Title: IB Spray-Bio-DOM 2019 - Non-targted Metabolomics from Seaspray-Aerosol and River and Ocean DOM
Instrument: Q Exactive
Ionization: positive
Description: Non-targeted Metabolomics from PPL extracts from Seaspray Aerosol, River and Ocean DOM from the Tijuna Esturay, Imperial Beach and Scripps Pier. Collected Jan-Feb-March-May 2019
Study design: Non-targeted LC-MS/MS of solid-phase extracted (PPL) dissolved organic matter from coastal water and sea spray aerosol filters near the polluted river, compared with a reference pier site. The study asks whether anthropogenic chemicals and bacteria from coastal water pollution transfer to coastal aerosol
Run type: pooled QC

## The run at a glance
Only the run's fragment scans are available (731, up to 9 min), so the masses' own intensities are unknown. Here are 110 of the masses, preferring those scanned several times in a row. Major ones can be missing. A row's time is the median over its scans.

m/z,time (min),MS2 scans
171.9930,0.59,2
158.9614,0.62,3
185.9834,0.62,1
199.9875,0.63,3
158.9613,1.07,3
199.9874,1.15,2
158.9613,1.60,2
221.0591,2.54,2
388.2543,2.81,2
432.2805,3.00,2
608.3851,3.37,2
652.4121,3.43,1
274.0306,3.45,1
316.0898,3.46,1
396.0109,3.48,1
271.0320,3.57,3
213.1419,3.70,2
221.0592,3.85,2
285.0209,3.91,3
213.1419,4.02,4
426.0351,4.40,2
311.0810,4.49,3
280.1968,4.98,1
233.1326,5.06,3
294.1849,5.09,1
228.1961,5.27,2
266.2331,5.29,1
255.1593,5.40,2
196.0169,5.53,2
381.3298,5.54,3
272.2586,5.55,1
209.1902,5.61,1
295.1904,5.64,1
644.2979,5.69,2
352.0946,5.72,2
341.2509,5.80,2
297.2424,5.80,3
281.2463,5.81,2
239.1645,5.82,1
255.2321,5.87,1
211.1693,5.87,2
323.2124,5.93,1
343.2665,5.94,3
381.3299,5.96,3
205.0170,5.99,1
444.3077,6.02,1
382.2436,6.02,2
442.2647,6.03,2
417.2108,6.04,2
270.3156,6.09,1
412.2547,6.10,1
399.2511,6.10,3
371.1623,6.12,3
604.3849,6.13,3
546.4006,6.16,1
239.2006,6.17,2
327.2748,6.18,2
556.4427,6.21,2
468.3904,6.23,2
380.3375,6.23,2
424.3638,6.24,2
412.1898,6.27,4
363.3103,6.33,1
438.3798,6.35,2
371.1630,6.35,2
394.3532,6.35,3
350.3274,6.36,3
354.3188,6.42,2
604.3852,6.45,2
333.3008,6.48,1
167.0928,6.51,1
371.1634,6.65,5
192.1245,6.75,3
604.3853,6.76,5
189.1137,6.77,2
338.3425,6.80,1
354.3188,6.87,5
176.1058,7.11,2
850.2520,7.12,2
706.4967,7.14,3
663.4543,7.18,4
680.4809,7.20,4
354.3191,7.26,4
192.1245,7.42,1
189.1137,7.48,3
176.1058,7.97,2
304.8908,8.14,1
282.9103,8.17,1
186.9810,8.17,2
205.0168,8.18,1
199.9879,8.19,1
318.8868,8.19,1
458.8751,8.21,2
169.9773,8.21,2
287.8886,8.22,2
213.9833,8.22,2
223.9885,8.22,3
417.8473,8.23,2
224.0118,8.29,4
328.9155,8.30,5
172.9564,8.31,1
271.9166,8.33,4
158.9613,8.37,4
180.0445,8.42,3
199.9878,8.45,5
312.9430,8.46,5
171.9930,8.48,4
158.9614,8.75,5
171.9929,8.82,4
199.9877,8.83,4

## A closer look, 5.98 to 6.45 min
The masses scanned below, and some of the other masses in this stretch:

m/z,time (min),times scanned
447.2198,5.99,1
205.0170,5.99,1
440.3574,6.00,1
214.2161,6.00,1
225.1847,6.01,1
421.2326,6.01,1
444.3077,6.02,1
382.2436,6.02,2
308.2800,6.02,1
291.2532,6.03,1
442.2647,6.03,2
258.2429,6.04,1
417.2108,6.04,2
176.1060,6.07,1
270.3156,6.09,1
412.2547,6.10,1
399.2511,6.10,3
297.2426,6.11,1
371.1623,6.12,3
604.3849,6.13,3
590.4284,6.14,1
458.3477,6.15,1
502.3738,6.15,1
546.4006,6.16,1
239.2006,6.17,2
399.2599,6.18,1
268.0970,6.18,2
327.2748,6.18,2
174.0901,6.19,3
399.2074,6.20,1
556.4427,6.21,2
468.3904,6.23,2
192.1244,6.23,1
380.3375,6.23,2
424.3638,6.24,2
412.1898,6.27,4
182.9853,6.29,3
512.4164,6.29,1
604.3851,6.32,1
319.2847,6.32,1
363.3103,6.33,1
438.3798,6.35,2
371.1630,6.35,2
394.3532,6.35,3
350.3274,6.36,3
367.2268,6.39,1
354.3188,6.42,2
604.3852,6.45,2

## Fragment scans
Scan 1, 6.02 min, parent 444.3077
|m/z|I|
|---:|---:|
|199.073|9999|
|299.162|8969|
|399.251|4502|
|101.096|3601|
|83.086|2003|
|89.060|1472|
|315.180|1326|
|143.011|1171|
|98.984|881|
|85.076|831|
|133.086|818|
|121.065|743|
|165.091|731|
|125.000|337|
Likely formula C20H43O7P ([M+NH4]+, ion C20H47NO7P+).
Annotated peaks:
- 83.086: C6H11+
- 89.060: C4H9O2+
- 98.984: H4O4P+
- 101.096: C6H13O+
- 121.065: C8H9O+
- 133.086: C6H13O3+
- 143.011: C2H8O5P+
- 165.091: C10H13O2+
- 199.073: C6H16O5P+
- 299.162: C12H28O6P+
- 399.251: C18H40O7P+
Structure candidates for C20H43O7P [M+NH4]+, most likely first:
- CCCCCCOCCOP(=O)(OCCOCCCC)OCCOCCCC (in silico) (0.10)
- not listed (0.90)

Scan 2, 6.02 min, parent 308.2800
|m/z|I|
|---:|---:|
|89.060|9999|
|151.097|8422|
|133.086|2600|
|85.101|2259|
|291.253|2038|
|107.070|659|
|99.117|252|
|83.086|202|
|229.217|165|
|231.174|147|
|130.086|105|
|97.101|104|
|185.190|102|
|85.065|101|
Tentatively 2-[2-(2-decoxyethoxy)ethoxy]ethanol, CCCCCCCCCCOCCOCCOCCO or a related isomer (C16H34O4, [M+NH4]+). Likely class: Organooxygen compounds.
Annotated peaks:
- 85.101: C6H13+
- 107.070: C4H11O3+
- 151.097: C6H15O4+
- 291.253: C16H35O4+

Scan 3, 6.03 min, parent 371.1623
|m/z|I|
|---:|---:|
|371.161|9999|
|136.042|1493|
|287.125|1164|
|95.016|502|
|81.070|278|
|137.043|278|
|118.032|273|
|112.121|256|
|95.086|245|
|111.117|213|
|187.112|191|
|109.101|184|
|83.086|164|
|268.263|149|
Likely siloxane background ion. This scan alone may not settle the call.

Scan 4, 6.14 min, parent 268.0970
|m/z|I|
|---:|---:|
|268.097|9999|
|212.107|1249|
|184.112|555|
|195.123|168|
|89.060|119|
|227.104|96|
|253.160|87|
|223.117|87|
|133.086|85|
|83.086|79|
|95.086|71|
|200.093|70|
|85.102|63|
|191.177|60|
Composition C16H14NO3+; not identified further. Likely class: Coumarins and derivatives.
Annotated peaks:
- 184.112: C13H14N+
- 212.107: C14H14NO+
- 268.097: C16H14NO3+ (precursor)

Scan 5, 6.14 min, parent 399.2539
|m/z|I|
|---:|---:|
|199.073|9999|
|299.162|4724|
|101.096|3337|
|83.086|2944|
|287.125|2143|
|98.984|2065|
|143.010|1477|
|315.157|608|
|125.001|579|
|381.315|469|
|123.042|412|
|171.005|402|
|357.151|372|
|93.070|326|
By mass alone: 101.096 C6H13O+, 83.086 C6H11+. Formula: undetermined. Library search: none.

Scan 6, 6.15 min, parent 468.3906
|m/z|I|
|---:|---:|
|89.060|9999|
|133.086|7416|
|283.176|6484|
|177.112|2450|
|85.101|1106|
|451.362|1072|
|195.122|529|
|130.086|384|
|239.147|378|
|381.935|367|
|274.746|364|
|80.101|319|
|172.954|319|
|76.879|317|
Likely formula C24H50O7 ([M+NH4]+, ion C24H54NO7+).
Annotated peaks:
- 85.101: C6H13+
- 195.122: C8H19O5+
- 283.176: C12H27O7+
- 451.362: C24H51O7+
Structure candidates for C24H50O7 [M+NH4]+, most likely first:
- Hexaethylene glycol monododecyl ether, CCCCCCCCCCCCOCCOCCOCCOCCOCCOCCO (0.38)
- CCCCCCCCCCC(C)OCCOCCOCCOCCOCCOCCO (in silico) (0.05)
- not listed (0.57)

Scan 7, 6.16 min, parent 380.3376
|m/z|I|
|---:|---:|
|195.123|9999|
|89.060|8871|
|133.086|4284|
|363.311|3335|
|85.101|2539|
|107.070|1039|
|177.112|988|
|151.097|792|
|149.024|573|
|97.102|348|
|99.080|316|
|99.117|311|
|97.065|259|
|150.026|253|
[M+NH4]+ of C20H42O5; probably 3,6,9,12-Tetraoxatetracosan-1-ol, CCCCCCCCCCCCOCCOCCOCCOCCO or a near isomer. Likely class: Organooxygen compounds.
Annotated peaks:
- 85.101: C6H13+
- 107.070: C4H11O3+
- 151.097: C6H15O4+
- 195.123: C8H19O5+
- 363.311: C20H43O5+

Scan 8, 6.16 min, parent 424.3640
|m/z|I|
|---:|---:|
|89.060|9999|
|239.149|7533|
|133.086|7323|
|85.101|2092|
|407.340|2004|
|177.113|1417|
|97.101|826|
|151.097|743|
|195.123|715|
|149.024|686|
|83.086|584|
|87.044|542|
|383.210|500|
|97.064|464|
[M+NH4]+ of C22H46O6; probably Laureth-5, CCCCCCCCCCCCOCCOCCOCCOCCOCCO or a near isomer. Likely class: Organooxygen compounds.
Annotated peaks:
- 83.086: C6H11+
- 85.101: C6H13+
- 87.044: C4H7O2+
- 97.064: C6H9O+
- 97.101: C7H13+
- 151.097: C6H15O4+
- 195.123: C8H19O5+
- 239.149: C10H23O6+

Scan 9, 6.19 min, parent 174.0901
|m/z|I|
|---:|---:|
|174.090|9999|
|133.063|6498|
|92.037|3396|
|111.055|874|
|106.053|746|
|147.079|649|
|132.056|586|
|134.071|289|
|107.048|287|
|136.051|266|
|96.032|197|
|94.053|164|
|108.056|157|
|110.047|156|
By mass alone: 132.056 C7H6N3+. Formula: undetermined. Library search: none.

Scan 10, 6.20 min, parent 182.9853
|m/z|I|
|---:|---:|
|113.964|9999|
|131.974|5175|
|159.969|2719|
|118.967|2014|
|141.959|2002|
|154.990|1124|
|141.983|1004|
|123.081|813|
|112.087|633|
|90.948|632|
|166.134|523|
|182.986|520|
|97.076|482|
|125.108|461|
Likely inorganic or metal-containing ion. This scan alone may not settle the call.

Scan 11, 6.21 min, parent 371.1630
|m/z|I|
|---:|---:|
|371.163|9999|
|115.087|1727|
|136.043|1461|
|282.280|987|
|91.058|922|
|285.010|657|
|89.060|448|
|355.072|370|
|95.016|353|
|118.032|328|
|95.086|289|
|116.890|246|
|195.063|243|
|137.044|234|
Likely siloxane background ion. This scan alone may not settle the call.

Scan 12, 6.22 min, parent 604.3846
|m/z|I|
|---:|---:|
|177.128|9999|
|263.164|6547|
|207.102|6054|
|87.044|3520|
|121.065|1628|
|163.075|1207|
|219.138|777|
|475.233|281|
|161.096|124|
Likely Cc1cc(CCC(=O)OCCOCCOCCOC(=O)CCc2cc(C)c(O)c(C(C)(C)C)c2)cc(C(C)(C)C)c1O (C34H50O8, [M+NH4]+). Likely class: Benzene and substituted derivatives.
Annotated peaks:
- 87.044: C4H7O2+
- 121.065: C8H9O+
- 163.075: C10H11O2+
- 177.128: C12H17O+ (piece *Cc1cc(C)c(O)c(C(C)(C)C)c1)
- 207.102: C12H15O3+
- 219.138: C14H19O2+ (piece *C(=O)CCc1cc(C)c(O)c(C(C)(C)C)c1)
- 263.164: C16H23O3+ (piece *CCOC(=O)CCc1cc(C)c(O)c(C(C)(C)C)c1)
Structure candidates for C34H50O8 [M+NH4]+, most likely first:
- Cc1cc(CCC(=O)OCCOCCOCCOC(=O)CCc2cc(C)c(O)c(C(C)(C)C)c2)cc(C(C)(C)C)c1O (0.85)
- not listed (0.15)

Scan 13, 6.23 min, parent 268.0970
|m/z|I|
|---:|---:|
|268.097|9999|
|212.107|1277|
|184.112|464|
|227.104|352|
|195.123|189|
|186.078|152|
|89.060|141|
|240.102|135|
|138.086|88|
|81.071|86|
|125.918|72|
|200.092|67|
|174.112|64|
Composition C16H14NO3+; not identified further. Likely class: Coumarins and derivatives.
Annotated peaks:
- 81.071: C6H9+
- 184.112: C13H14N+
- 212.107: C14H14NO+
- 240.102: C15H14NO2+
- 268.097: C16H14NO3+ (precursor)

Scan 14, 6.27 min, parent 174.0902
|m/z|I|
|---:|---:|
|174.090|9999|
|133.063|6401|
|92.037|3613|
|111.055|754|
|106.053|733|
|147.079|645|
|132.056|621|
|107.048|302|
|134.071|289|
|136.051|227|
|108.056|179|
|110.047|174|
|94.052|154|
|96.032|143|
Mass differences fit HCN to 147.079. By mass alone: 132.056 C7H6N3+. Formula: undetermined. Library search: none.

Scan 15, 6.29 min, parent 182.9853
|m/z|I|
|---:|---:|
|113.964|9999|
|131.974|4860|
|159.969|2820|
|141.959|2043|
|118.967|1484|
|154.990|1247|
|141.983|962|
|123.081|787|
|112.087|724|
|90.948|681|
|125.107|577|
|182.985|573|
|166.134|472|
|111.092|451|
Likely inorganic or metal-containing ion. This scan alone may not settle the call.

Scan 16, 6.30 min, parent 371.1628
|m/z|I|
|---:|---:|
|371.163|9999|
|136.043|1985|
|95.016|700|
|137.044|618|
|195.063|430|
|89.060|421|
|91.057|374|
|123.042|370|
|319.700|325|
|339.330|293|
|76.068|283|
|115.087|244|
Likely siloxane background ion. This scan alone may not settle the call.

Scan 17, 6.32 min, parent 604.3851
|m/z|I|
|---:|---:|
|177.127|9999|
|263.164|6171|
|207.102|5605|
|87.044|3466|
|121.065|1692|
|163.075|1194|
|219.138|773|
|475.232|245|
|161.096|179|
Likely Cc1cc(CCC(=O)OCCOCCOCCOC(=O)CCc2cc(C)c(O)c(C(C)(C)C)c2)cc(C(C)(C)C)c1O (C34H50O8, [M+NH4]+). Likely class: Benzene and substituted derivatives.
Annotated peaks:
- 87.044: C4H7O2+
- 121.065: C8H9O+
- 163.075: C10H11O2+
- 177.127: C12H17O+ (piece *Cc1cc(C)c(O)c(C(C)(C)C)c1)
- 207.102: C12H15O3+
- 219.138: C14H19O2+ (piece *C(=O)CCc1cc(C)c(O)c(C(C)(C)C)c1)
- 263.164: C16H23O3+ (piece *CCOC(=O)CCc1cc(C)c(O)c(C(C)(C)C)c1)
Structure candidates for C34H50O8 [M+NH4]+, most likely first:
- Cc1cc(CCC(=O)OCCOCCOCCOC(=O)CCc2cc(C)c(O)c(C(C)(C)C)c2)cc(C(C)(C)C)c1O (0.85)
- not listed (0.15)

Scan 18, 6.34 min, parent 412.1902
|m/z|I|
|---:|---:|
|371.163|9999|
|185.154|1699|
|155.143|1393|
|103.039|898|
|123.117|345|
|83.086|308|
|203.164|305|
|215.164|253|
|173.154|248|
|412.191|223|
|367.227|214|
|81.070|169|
Ranked ion formulas (unconfirmed): C27H26NO3+, score 0.51. The first would be C27H25NO3 as [M+H]+. Under C27H26NO3+: assigned product ions: 371.163 C25H23O3+, 103.039 C4H7O3+. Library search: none.

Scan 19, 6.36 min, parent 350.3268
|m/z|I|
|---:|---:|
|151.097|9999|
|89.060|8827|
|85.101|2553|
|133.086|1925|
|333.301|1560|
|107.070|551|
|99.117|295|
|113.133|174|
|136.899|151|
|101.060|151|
Tentatively 2-[2-(2-tridecoxyethoxy)ethoxy]ethanol, CCCCCCCCCCCCCOCCOCCOCCO or a related isomer (C19H40O4, [M+NH4]+). Likely class: Organooxygen compounds.
Annotated peaks:
- 85.101: C6H13+
- 107.070: C4H11O3+
- 151.097: C6H15O4+
- 333.301: C19H41O4+

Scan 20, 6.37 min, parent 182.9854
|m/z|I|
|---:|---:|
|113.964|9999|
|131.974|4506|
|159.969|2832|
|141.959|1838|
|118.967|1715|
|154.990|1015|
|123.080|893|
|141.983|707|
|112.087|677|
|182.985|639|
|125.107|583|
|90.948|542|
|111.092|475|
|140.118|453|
Likely inorganic or metal-containing ion. This scan alone may not settle the call.

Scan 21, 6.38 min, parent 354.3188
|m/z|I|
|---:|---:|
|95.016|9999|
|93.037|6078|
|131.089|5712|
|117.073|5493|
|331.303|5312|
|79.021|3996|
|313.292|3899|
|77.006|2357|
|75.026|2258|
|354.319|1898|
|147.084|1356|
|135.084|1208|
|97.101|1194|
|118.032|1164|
By mass alone: 97.101 C7H13+. Formula: undetermined. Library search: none.

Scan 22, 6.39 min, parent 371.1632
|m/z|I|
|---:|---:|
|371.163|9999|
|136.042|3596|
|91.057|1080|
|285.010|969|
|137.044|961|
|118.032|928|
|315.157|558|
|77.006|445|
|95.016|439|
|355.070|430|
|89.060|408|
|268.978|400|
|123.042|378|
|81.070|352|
By mass alone: 89.060 C4H9O2+, 81.070 C6H9+. Ranked ion formulas (unconfirmed): C17H27N2O5S+, score 0.10. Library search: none.

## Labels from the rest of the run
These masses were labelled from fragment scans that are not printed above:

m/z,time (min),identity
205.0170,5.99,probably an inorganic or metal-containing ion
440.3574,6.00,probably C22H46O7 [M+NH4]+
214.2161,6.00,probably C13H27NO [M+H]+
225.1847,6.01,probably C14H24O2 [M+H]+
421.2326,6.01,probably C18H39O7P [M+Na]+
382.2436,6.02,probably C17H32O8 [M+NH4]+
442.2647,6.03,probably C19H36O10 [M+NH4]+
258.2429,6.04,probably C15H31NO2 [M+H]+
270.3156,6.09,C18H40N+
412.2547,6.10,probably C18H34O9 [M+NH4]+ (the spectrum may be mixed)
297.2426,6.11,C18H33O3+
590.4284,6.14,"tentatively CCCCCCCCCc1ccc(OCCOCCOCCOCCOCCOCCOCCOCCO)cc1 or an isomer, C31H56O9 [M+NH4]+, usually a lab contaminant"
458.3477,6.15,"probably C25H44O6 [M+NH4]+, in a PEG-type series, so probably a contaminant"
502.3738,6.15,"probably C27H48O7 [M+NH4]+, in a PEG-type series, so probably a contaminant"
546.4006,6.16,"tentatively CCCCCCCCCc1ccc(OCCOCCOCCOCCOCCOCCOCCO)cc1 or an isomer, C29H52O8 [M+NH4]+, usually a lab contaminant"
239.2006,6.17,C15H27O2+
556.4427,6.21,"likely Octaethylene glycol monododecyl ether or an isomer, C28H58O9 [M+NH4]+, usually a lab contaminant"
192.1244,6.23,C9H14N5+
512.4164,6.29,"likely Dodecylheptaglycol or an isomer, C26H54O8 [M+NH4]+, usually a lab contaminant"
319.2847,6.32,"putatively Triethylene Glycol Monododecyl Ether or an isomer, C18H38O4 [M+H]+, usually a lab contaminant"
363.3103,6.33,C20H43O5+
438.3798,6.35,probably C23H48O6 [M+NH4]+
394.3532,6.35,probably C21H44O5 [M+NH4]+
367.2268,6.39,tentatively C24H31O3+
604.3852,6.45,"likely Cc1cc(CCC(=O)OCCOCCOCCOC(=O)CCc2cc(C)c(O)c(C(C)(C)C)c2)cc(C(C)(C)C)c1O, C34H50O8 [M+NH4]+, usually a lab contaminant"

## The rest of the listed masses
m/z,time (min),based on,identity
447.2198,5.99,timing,probably [M+Na]+ of the molecule that gives 442.2647 (C19H36O10)
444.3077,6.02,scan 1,probably C20H43O7P [M+NH4]+
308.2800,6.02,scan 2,"tentatively 2-[2-(2-decoxyethoxy)ethoxy]ethanol or an isomer, C16H34O4 [M+NH4]+, usually a lab contaminant"
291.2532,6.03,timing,"probably [M+H]+ of the molecule that gives 308.2800 (tentatively 2-[2-(2-decoxyethoxy)ethoxy]ethanol or an isomer), usually a lab contaminant"
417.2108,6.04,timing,probably [M+Na]+ of the molecule that gives 412.2547 (C18H34O9)
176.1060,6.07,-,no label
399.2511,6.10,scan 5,no label
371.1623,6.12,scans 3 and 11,probably a siloxane background ion
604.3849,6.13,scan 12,"likely Cc1cc(CCC(=O)OCCOCCOCCOC(=O)CCc2cc(C)c(O)c(C(C)(C)C)c2)cc(C(C)(C)C)c1O, C34H50O8 [M+NH4]+, usually a lab contaminant"
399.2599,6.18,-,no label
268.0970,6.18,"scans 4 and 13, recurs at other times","C16H14NO3+ (perhaps background, or a peak's tail)"
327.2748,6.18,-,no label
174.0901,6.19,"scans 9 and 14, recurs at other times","no label (perhaps background, or a peak's tail)"
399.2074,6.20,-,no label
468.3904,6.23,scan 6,"probably C24H50O7 [M+NH4]+, in a PEG-type series, so probably a contaminant"
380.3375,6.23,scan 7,"likely 3,6,9,12-Tetraoxatetracosan-1-ol or an isomer, C20H42O5 [M+NH4]+, usually a lab contaminant"
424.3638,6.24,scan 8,"likely Laureth-5 or an isomer, C22H46O6 [M+NH4]+, usually a lab contaminant"
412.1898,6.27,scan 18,no label
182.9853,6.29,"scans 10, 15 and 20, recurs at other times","probably an inorganic or metal-containing ion (perhaps background, or a peak's tail)"
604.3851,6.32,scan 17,"likely Cc1cc(CCC(=O)OCCOCCOCCOC(=O)CCc2cc(C)c(O)c(C(C)(C)C)c2)cc(C(C)(C)C)c1O, C34H50O8 [M+NH4]+, usually a lab contaminant"
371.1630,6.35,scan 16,probably a siloxane background ion
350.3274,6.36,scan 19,"tentatively 2-[2-(2-tridecoxyethoxy)ethoxy]ethanol or an isomer, C19H40O4 [M+NH4]+, usually a lab contaminant"
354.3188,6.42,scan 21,no label

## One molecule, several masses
- At 6.02 min, 2 masses probably come from one molecule, tentatively 2-[2-(2-decoxyethoxy)ethoxy]ethanol or an isomer (C16H34O4), usually a lab contaminant: 308.2800 [M+NH4]+ and 291.2532 [M+H]+.
- At 6.03 min, 2 masses probably come from one molecule, C19H36O10: 442.2647 [M+NH4]+ and 447.2198 [M+Na]+.
- At 6.10 min, 2 masses probably come from one molecule, C18H34O9: 412.2547 [M+NH4]+ and 417.2108 [M+Na]+.